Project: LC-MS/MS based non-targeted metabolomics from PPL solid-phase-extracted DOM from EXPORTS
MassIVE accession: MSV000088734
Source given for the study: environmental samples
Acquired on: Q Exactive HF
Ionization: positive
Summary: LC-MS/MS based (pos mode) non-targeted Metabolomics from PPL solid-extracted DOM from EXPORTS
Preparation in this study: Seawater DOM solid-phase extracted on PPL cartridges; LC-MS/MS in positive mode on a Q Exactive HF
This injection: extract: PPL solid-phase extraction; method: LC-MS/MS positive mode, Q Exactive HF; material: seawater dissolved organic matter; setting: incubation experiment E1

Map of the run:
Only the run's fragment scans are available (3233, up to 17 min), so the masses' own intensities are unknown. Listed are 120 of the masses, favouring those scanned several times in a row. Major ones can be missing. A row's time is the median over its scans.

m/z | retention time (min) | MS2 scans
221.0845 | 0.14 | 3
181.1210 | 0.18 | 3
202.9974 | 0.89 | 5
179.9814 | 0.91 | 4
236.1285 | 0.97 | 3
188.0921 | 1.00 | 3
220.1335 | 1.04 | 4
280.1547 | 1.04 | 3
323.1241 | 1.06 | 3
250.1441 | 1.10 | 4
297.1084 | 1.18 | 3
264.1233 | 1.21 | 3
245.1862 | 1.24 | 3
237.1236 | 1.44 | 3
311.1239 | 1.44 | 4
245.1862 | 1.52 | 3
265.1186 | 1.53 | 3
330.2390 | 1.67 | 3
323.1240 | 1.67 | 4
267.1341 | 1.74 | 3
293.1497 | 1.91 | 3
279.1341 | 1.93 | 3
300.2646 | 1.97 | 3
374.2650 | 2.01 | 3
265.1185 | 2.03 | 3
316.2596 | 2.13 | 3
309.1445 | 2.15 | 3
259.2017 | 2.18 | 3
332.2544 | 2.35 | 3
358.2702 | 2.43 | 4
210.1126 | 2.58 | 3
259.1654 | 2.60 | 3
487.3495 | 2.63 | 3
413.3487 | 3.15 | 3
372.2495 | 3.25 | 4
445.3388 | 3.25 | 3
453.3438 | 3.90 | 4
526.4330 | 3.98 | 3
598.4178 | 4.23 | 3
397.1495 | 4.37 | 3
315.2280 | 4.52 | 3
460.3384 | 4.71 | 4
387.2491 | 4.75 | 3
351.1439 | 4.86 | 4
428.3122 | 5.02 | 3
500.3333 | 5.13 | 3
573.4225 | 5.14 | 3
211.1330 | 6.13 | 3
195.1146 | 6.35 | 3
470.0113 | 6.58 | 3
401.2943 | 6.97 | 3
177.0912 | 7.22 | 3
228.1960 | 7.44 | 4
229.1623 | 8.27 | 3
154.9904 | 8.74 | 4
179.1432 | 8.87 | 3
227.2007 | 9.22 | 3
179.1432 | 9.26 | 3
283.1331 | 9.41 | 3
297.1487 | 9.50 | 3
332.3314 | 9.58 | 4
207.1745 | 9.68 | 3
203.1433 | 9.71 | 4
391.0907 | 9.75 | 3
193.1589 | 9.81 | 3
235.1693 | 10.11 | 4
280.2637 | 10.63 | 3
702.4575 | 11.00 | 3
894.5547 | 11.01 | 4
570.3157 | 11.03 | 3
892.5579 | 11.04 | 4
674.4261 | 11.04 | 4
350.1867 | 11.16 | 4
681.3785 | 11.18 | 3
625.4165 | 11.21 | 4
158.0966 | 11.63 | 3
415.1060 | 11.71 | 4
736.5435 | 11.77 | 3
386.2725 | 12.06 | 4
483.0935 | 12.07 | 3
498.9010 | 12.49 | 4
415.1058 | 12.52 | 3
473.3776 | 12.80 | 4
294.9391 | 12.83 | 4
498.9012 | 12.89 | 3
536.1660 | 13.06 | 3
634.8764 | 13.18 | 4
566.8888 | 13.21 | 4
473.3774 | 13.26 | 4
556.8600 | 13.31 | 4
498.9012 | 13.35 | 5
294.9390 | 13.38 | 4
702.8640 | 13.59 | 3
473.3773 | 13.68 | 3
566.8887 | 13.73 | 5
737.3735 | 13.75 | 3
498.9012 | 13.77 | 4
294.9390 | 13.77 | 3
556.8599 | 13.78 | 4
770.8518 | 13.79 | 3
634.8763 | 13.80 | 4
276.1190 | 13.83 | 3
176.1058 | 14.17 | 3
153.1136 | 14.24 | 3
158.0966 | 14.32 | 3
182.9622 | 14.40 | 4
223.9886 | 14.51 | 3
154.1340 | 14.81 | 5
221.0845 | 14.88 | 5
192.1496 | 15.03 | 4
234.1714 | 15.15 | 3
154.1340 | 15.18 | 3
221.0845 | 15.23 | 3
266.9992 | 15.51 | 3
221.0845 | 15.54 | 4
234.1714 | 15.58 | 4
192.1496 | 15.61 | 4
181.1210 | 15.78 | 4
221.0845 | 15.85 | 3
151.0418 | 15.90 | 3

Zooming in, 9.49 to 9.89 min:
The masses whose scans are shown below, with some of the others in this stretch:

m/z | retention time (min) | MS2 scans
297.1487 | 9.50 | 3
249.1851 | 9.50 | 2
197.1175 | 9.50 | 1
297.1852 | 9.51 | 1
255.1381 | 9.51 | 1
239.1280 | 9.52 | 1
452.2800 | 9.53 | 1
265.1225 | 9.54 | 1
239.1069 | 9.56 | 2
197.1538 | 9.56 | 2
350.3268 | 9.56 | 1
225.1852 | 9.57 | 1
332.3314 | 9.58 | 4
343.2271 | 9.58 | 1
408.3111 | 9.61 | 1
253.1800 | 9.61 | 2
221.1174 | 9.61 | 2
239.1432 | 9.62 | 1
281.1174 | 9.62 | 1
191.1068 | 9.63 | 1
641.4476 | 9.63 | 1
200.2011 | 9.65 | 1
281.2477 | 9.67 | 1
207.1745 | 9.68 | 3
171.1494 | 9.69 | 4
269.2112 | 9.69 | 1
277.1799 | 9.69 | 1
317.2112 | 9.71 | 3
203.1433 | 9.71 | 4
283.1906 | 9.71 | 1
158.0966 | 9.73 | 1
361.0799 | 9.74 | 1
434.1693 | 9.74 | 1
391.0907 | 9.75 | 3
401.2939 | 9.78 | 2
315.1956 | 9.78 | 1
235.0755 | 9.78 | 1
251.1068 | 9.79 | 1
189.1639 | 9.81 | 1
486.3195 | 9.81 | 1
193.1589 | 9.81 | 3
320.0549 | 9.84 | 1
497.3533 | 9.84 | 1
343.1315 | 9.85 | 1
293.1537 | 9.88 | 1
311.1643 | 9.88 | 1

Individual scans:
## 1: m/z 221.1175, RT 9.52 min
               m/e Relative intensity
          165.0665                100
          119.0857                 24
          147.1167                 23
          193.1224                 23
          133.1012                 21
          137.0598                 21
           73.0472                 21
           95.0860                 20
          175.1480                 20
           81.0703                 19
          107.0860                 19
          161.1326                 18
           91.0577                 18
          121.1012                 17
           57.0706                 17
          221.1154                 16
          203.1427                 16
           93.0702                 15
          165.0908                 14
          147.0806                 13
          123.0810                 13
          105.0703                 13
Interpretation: Ion formula C13H17O3+; adduct and structure open.
Peak assignments: 57.0706 = C4H9+ | 81.0703 = C6H9+ | 93.0702 = C7H9+ | 95.0860 = C7H11+ | 105.0703 = C8H9+ | 107.0860 = C8H11+ | 119.0857 = C9H11+ | 121.1012 = C9H13+ | 123.0810 = C8H11O+ (C5H6O2 lost) | 133.1012 = C10H13+ (C3H4O3 lost) | 137.0598 = C8H9O2+ (C5H8O lost) | 147.0806 = C10H11O+ (C3H6O2 lost) | 147.1167 = C11H15+ (C2H2O3 lost) | 165.0908 = C10H13O2+ (C3H4O lost) | 193.1224 = C12H17O2+ (CO lost) | 221.1154 = precursor

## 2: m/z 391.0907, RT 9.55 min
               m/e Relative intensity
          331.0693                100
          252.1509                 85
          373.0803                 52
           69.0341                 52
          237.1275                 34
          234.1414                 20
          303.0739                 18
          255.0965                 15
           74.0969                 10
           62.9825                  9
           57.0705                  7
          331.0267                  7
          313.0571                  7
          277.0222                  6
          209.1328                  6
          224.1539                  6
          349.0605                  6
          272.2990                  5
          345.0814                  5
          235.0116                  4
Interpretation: Ion C20H24BrO3+, likely [M+H]+ of C20H23BrO3; structure open. This scan alone may not settle the call.
Peak assignments: 57.0705 = C4H9+ | 69.0341 = C4H5O+ | 209.1328 = C16H17+ | 234.1414 = C18H18+• | 237.1275 = C17H17O+ | 252.1509 = C18H20O+• | 373.0803 = C20H22BrO2+ (H2O lost)

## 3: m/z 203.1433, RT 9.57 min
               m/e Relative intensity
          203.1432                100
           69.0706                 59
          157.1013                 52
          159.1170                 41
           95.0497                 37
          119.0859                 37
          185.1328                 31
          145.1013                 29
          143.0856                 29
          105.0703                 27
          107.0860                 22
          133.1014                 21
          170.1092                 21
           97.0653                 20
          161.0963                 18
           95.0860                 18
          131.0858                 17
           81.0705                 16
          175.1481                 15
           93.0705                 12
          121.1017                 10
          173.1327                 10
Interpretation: Ion formula C14H19O+; adduct and structure open.
Peak assignments: 69.0706 = C5H9+ | 81.0705 = C6H9+ | 93.0705 = C7H9+ | 95.0497 = C6H7O+ | 95.0860 = C7H11+ | 97.0653 = C6H9O+ | 105.0703 = C8H9+ (C6H10O lost) | 107.0860 = C8H11+ (C6H8O lost) | 119.0859 = C9H11+ (C5H8O lost) | 121.1017 = C9H13+ (C5H6O lost) | 131.0858 = C10H11+ (C4H8O lost) | 133.1014 = C10H13+ (C4H6O lost) | 143.0856 = C11H11+ (C3H8O lost) | 145.1013 = C11H13+ (C3H6O lost) | 157.1013 = C12H13+ (C2H6O lost) | 159.1170 = C12H15+ (C2H4O lost) | 161.0963 = C11H13O+ (C3H6 lost) | 170.1092 = C13H14+• | 173.1327 = C13H17+ (CH2O lost) | 175.1481 = C13H19+ (CO lost) | 185.1328 = C14H17+ (H2O lost) | 203.1432 = precursor

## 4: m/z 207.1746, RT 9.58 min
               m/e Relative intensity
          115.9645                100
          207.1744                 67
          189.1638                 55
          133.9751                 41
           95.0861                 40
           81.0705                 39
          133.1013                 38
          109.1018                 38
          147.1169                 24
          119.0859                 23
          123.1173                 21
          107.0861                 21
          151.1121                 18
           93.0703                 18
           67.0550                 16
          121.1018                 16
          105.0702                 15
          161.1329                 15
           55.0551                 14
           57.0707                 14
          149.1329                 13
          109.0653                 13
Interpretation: Ion C14H23O+, likely [M+H]+ of C14H22O; structure open.
Peak assignments: 55.0551 = C4H7+ | 57.0707 = C4H9+ | 67.0550 = C5H7+ | 81.0705 = C6H9+ | 93.0703 = C7H9+ | 95.0861 = C7H11+ | 105.0702 = C8H9+ | 107.0861 = C8H11+ | 109.0653 = C7H9O+ (C7H14 lost) | 109.1018 = C8H13+ (C6H10O lost) | 119.0859 = C9H11+ (C5H12O lost) | 121.1018 = C9H13+ (C5H10O lost) | 123.1173 = C9H15+ (C5H8O lost) | 133.1013 = C10H13+ (C4H10O lost) | 147.1169 = C11H15+ (C3H8O lost) | 149.1329 = C11H17+ (C3H6O lost) | 151.1121 = C10H15O+ (C4H8 lost) | 161.1329 = C12H17+ (C2H6O lost) | 189.1638 = C14H21+ (H2O lost) | 207.1744 = precursor

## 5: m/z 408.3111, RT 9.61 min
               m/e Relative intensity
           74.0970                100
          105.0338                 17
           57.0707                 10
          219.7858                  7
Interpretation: Ion formula C24H42NO4+; adduct and structure open.
Peak assignments: 57.0707 = C4H9+ | 74.0970 = C4H12N+ | 105.0338 = C7H5O+

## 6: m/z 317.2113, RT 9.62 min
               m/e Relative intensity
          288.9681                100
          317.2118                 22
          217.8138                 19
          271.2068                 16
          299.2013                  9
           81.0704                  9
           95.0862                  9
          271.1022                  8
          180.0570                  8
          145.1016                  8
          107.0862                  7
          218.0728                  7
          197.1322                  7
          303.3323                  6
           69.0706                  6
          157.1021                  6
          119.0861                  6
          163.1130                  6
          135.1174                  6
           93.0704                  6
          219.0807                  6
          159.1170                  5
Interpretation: Ion formula C20H29O3+; adduct and structure open.

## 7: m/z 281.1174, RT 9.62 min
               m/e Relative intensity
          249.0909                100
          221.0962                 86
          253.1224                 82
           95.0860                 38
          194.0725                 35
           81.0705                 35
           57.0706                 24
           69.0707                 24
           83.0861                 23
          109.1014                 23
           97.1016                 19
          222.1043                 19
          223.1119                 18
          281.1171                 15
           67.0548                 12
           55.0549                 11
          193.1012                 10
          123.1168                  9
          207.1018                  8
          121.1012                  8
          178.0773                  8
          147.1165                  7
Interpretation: Ion formula C18H17O3+; adduct and structure open.
Peak assignments: 55.0549 = C4H7+ | 57.0706 = C4H9+ | 67.0548 = C5H7+ | 69.0707 = C5H9+ | 81.0705 = C6H9+ | 83.0861 = C6H11+ | 95.0860 = C7H11+ | 193.1012 = C15H13+ (C3H4O3 lost) | 194.0725 = C14H10O+• | 221.0962 = C16H13O+ (C2H4O2 lost) | 222.1043 = C16H14O+• | 223.1119 = C16H15O+ (C2H2O2 lost) | 253.1224 = C17H17O2+ (CO lost) | 281.1171 = precursor

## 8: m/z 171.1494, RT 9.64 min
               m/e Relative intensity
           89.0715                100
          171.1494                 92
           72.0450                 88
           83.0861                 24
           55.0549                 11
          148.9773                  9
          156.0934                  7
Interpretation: Ion C9H19N2O+, likely [M+H]+ of C9H18N2O; structure open.
Possible structures for C9H18N2O [M+H]+ (probability): 3-Cyclohexyl-1,1-dimethylurea, CN(C)C(=O)NC1CCCCC1 0.14 | none of these 0.86
Peak assignments: 55.0549 = C4H7+ | 72.0450 = C3H6NO+ (C6H13N lost) | 83.0861 = C6H11+ (C3H8N2O lost) | 89.0715 = C3H9N2O+ (C6H10 lost) | 171.1494 = precursor

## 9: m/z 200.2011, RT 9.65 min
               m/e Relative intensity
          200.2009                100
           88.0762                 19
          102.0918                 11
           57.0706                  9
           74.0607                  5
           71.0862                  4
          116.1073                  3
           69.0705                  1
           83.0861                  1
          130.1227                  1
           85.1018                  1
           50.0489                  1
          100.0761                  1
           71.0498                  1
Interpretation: Ion formula C12H26NO+; adduct and structure open. Likely class: Fatty Acyls.
Peak assignments: 57.0706 = C4H9+ | 69.0705 = C5H9+ | 71.0498 = C4H7O+ | 71.0862 = C5H11+ | 74.0607 = C3H8NO+ | 83.0861 = C6H11+ | 85.1018 = C6H13+ | 88.0762 = C4H10NO+ | 100.0761 = C5H10NO+ | 102.0918 = C5H12NO+ (C7H14 lost) | 116.1073 = C6H14NO+ (C6H12 lost) | 130.1227 = C7H16NO+ (C5H10 lost) | 200.2009 = precursor

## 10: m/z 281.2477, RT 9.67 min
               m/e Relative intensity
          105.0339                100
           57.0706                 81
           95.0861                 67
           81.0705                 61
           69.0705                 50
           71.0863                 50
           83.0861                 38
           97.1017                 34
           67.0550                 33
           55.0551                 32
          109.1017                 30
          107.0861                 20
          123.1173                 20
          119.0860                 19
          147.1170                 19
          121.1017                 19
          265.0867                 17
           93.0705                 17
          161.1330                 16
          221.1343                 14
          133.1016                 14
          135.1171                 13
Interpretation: Ion formula C18H33O2+; adduct and structure open.
Peak assignments: 55.0551 = C4H7+ | 57.0706 = C4H9+ | 67.0550 = C5H7+ | 69.0705 = C5H9+ | 71.0863 = C5H11+ | 81.0705 = C6H9+ | 83.0861 = C6H11+ | 93.0705 = C7H9+ | 95.0861 = C7H11+ | 97.1017 = C7H13+ | 107.0861 = C8H11+ | 109.1017 = C8H13+ | 119.0860 = C9H11+ | 121.1017 = C9H13+ | 123.1173 = C9H15+ | 133.1016 = C10H13+ | 135.1171 = C10H15+ | 147.1170 = C11H15+

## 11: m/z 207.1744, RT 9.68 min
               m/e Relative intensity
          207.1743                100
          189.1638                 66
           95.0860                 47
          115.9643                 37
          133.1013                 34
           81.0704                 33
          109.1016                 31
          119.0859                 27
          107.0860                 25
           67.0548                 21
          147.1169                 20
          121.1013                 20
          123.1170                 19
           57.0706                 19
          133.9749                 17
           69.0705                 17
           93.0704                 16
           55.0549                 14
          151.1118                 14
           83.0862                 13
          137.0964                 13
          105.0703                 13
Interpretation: Ion formula C14H23O+; adduct and structure open.
Peak assignments: 55.0549 = C4H7+ | 57.0706 = C4H9+ | 67.0548 = C5H7+ | 69.0705 = C5H9+ | 81.0704 = C6H9+ | 83.0862 = C6H11+ | 93.0704 = C7H9+ | 95.0860 = C7H11+ | 105.0703 = C8H9+ | 107.0860 = C8H11+ | 109.1016 = C8H13+ (C6H10O lost) | 119.0859 = C9H11+ (C5H12O lost) | 121.1013 = C9H13+ (C5H10O lost) | 123.1170 = C9H15+ (C5H8O lost) | 133.1013 = C10H13+ (C4H10O lost) | 137.0964 = C9H13O+ (C5H10 lost) | 147.1169 = C11H15+ (C3H8O lost) | 151.1118 = C10H15O+ (C4H8 lost) | 189.1638 = C14H21+ (H2O lost) | 207.1743 = precursor

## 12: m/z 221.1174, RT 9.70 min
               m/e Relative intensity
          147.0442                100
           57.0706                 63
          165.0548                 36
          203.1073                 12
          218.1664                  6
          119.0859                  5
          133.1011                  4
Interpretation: Ion C13H17O3+, likely [M+H]+ of C13H16O3; structure open. Likely class: Cinnamic acids and derivatives.
Possible structures for C13H16O3 [M+H]+ (probability): 3-(3-tert-butyl-4-hydroxyphenyl)prop-2-enoic acid, CC(C)(C)c1cc(C=CC(=O)O)ccc1O 0.47 | 3-(4-butoxyphenyl)prop-2-enoic acid, CCCCOc1ccc(C=CC(=O)O)cc1 0.06 | 3-(5-tert-butyl-2-hydroxyphenyl)prop-2-enoic acid, CC(C)(C)c1ccc(O)c(C=CC(=O)O)c1 0.05 | 3-[4-(2-methylpropoxy)phenyl]prop-2-enoic acid, CC(C)COc1ccc(C=CC(=O)O)cc1 0.04 | none of these 0.38
Peak assignments: 57.0706 = C4H9+ | 119.0859 = C9H11+ | 133.1011 = C10H13+ (C3H4O3 lost) | 147.0442 = C9H7O2+ (C4H10O lost) | 165.0548 = C9H9O3+ (C4H8 lost) | 203.1073 = C13H15O2+ (H2O lost)

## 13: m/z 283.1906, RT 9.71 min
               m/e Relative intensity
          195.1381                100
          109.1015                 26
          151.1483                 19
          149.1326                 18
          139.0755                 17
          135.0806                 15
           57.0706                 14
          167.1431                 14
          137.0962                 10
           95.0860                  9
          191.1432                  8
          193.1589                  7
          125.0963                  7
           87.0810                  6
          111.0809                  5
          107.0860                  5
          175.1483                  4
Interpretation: Ion C16H27O4+, likely [M+H]+ of C16H26O4; structure open.
Peak assignments: 57.0706 = C4H9+ | 87.0810 = C5H11O+ | 95.0860 = C7H11+ | 107.0860 = C8H11+ | 109.1015 = C8H13+ | 111.0809 = C7H11O+ | 125.0963 = C8H13O+ | 135.0806 = C9H11O+ | 137.0962 = C9H13O+ | 139.0755 = C8H11O2+ | 149.1326 = C11H17+ | 151.1483 = C11H19+ | 167.1431 = C11H19O+ | 175.1483 = C13H19+ | 191.1432 = C13H19O+ (C3H8O3 lost) | 193.1589 = C13H21O+ (C3H6O3 lost) | 195.1381 = C12H19O2+ (C4H8O2 lost)

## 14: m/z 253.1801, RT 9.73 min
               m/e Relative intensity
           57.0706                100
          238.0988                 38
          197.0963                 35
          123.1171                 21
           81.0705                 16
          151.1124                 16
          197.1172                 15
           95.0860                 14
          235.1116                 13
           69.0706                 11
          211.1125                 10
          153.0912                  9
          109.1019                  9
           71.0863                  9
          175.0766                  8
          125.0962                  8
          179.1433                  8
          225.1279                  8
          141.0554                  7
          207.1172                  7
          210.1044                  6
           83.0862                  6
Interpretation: Ion C15H25O3+, likely [M+H]+ of C15H24O3; structure open.
Peak assignments: 57.0706 = C4H9+ | 69.0706 = C5H9+ | 71.0863 = C5H11+ | 81.0705 = C6H9+ | 83.0862 = C6H11+ | 95.0860 = C7H11+ | 109.1019 = C8H13+ | 123.1171 = C9H15+ | 125.0962 = C8H13O+ | 141.0554 = C7H9O3+ | 151.1124 = C10H15O+ | 153.0912 = C9H13O2+ | 179.1433 = C12H19O+ (C3H6O2 lost) | 197.1172 = C11H17O3+ (C4H8 lost)

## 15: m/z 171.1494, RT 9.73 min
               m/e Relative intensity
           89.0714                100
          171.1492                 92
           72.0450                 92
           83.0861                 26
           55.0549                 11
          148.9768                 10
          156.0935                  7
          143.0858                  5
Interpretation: Ion C9H19N2O+, likely [M+H]+ of C9H18N2O; structure open.
Possible structures for C9H18N2O [M+H]+ (probability): 3-Cyclohexyl-1,1-dimethylurea, CN(C)C(=O)NC1CCCCC1 0.14 | none of these 0.86
Peak assignments: 55.0549 = C4H7+ | 72.0450 = C3H6NO+ (C6H13N lost) | 83.0861 = C6H11+ (C3H8N2O lost) | 89.0714 = C3H9N2O+ (C6H10 lost) | 171.1492 = precursor

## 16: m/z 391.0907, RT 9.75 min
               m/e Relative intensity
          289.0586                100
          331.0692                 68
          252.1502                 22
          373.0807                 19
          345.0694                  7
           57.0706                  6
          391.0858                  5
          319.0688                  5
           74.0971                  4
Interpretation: Ion formula probably C20H24BrO3+. This scan alone may not settle the call.

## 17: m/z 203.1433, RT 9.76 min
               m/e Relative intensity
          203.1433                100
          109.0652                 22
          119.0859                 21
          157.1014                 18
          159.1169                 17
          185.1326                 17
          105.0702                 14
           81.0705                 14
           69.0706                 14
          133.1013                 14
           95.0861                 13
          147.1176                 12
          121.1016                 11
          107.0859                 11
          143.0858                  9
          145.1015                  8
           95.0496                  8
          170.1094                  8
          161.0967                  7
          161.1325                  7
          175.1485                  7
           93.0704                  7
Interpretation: Ion formula C14H19O+; adduct and structure open.
Peak assignments: 69.0706 = C5H9+ | 81.0705 = C6H9+ | 93.0704 = C7H9+ | 95.0496 = C6H7O+ | 95.0861 = C7H11+ | 105.0702 = C8H9+ (C6H10O lost) | 107.0859 = C8H11+ (C6H8O lost) | 109.0652 = C7H9O+ (C7H10 lost) | 119.0859 = C9H11+ (C5H8O lost) | 121.1016 = C9H13+ (C5H6O lost) | 133.1013 = C10H13+ (C4H6O lost) | 143.0858 = C11H11+ (C3H8O lost) | 145.1015 = C11H13+ (C3H6O lost) | 147.1176 = C11H15+ (C3H4O lost) | 157.1014 = C12H13+ (C2H6O lost) | 159.1169 = C12H15+ (C2H4O lost) | 161.0967 = C11H13O+ (C3H6 lost) | 161.1325 = C12H17+ (C2H2O lost) | 170.1094 = C13H14+• | 175.1485 = C13H19+ (CO lost) | 185.1326 = C14H17+ (H2O lost) | 203.1433 = precursor

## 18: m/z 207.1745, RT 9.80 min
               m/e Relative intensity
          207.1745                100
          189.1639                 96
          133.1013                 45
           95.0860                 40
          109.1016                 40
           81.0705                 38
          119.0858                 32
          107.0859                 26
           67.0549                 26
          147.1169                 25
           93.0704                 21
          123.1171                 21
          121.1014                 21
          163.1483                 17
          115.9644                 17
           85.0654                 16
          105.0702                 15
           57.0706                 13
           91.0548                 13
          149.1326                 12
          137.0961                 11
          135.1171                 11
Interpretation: Ion formula C14H23O+; adduct and structure open.
Peak assignments: 57.0706 = C4H9+ | 67.0549 = C5H7+ | 81.0705 = C6H9+ | 85.0654 = C5H9O+ | 91.0548 = C7H7+ | 93.0704 = C7H9+ | 95.0860 = C7H11+ | 105.0702 = C8H9+ | 107.0859 = C8H11+ | 109.1016 = C8H13+ (C6H10O lost) | 119.0858 = C9H11+ (C5H12O lost) | 121.1014 = C9H13+ (C5H10O lost) | 123.1171 = C9H15+ (C5H8O lost) | 133.1013 = C10H13+ (C4H10O lost) | 135.1171 = C10H15+ (C4H8O lost) | 137.0961 = C9H13O+ (C5H10 lost) | 147.1169 = C11H15+ (C3H8O lost) | 149.1326 = C11H17+ (C3H6O lost) | 163.1483 = C12H19+ (C2H4O lost) | 189.1639 = C14H21+ (H2O lost) | 207.1745 = precursor

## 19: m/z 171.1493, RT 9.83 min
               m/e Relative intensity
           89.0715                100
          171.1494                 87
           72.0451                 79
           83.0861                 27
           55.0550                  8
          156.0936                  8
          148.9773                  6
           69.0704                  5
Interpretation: Ion C9H19N2O+, likely [M+H]+ of C9H18N2O; structure open.
Possible structures for C9H18N2O [M+H]+ (probability): 3-Cyclohexyl-1,1-dimethylurea, CN(C)C(=O)NC1CCCCC1 0.14 | none of these 0.86
Peak assignments: 55.0550 = C4H7+ | 69.0704 = C5H9+ | 72.0451 = C3H6NO+ (C6H13N lost) | 83.0861 = C6H11+ (C3H8N2O lost) | 89.0715 = C3H9N2O+ (C6H10 lost) | 171.1494 = precursor

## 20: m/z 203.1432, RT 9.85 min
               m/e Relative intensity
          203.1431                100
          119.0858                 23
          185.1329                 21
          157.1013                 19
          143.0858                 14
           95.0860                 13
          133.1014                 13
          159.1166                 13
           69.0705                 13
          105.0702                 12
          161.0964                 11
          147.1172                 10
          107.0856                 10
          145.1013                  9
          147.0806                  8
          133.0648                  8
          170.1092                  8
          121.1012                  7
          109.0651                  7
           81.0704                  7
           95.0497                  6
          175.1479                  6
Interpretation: Ion formula C14H19O+; adduct and structure open.
Peak assignments: 69.0705 = C5H9+ | 81.0704 = C6H9+ | 95.0497 = C6H7O+ | 95.0860 = C7H11+ | 105.0702 = C8H9+ (C6H10O lost) | 107.0856 = C8H11+ (C6H8O lost) | 109.0651 = C7H9O+ (C7H10 lost) | 119.0858 = C9H11+ (C5H8O lost) | 121.1012 = C9H13+ (C5H6O lost) | 133.0648 = C9H9O+ (C5H10 lost) | 133.1014 = C10H13+ (C4H6O lost) | 143.0858 = C11H11+ (C3H8O lost) | 145.1013 = C11H13+ (C3H6O lost) | 147.0806 = C10H11O+ (C4H8 lost) | 147.1172 = C11H15+ (C3H4O lost) | 157.1013 = C12H13+ (C2H6O lost) | 159.1166 = C12H15+ (C2H4O lost) | 161.0964 = C11H13O+ (C3H6 lost) | 170.1092 = C13H14+• | 175.1479 = C13H19+ (CO lost) | 185.1329 = C14H17+ (H2O lost) | 203.1431 = precursor

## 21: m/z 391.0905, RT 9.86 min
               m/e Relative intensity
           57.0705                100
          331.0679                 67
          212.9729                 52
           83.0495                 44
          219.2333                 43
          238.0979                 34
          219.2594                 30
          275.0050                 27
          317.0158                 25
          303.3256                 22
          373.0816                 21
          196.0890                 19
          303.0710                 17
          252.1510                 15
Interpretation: [M+Na]+ of C19H16N2O6; best candidate, uncertain: CCc1cc(-c2n[nH]c(C(=O)O)c2-c2ccc3c(c2)OCO3)c(O)cc1O.

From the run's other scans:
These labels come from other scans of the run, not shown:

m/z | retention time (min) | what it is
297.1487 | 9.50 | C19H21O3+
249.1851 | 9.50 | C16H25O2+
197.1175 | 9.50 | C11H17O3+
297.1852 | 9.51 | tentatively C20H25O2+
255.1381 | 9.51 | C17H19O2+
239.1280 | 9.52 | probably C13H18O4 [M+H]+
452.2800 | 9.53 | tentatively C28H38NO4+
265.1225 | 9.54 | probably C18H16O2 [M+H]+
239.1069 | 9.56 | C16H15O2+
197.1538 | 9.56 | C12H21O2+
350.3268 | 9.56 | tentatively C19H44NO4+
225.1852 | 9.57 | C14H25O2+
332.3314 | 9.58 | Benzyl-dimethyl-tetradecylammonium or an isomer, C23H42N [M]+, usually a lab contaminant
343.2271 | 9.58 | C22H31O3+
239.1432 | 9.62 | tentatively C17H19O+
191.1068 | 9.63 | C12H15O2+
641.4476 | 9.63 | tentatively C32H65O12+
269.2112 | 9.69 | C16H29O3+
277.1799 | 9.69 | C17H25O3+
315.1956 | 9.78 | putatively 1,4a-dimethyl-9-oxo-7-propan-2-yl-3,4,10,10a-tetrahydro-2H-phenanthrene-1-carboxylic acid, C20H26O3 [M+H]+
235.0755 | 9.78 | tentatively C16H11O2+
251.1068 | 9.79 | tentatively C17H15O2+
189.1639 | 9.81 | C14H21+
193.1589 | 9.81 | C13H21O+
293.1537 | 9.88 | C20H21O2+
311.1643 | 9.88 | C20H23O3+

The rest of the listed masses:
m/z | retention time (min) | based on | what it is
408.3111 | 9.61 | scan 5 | C24H42NO4+
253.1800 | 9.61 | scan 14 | probably C15H24O3 [M+H]+
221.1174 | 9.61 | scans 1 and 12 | probably C13H16O3 [M+H]+
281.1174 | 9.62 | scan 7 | C18H17O3+
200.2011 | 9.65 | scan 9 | C12H26NO+
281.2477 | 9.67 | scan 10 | C18H33O2+
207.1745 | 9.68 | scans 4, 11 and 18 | probably C14H22O [M+H]+
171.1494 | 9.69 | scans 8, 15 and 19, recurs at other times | probably C9H18N2O [M+H]+ (perhaps background, or a peak's tail)
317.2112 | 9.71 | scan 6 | probably C20H29O3+
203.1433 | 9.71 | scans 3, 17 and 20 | C14H19O+
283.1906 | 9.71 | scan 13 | probably C16H26O4 [M+H]+
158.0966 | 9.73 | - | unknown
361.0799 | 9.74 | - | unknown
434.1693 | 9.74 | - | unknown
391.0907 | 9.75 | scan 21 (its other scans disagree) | tentatively CCc1cc(-c2n[nH]c(C(=O)O)c2-c2ccc3c(c2)OCO3)c(O)cc1O, C19H16N2O6 [M+Na]+
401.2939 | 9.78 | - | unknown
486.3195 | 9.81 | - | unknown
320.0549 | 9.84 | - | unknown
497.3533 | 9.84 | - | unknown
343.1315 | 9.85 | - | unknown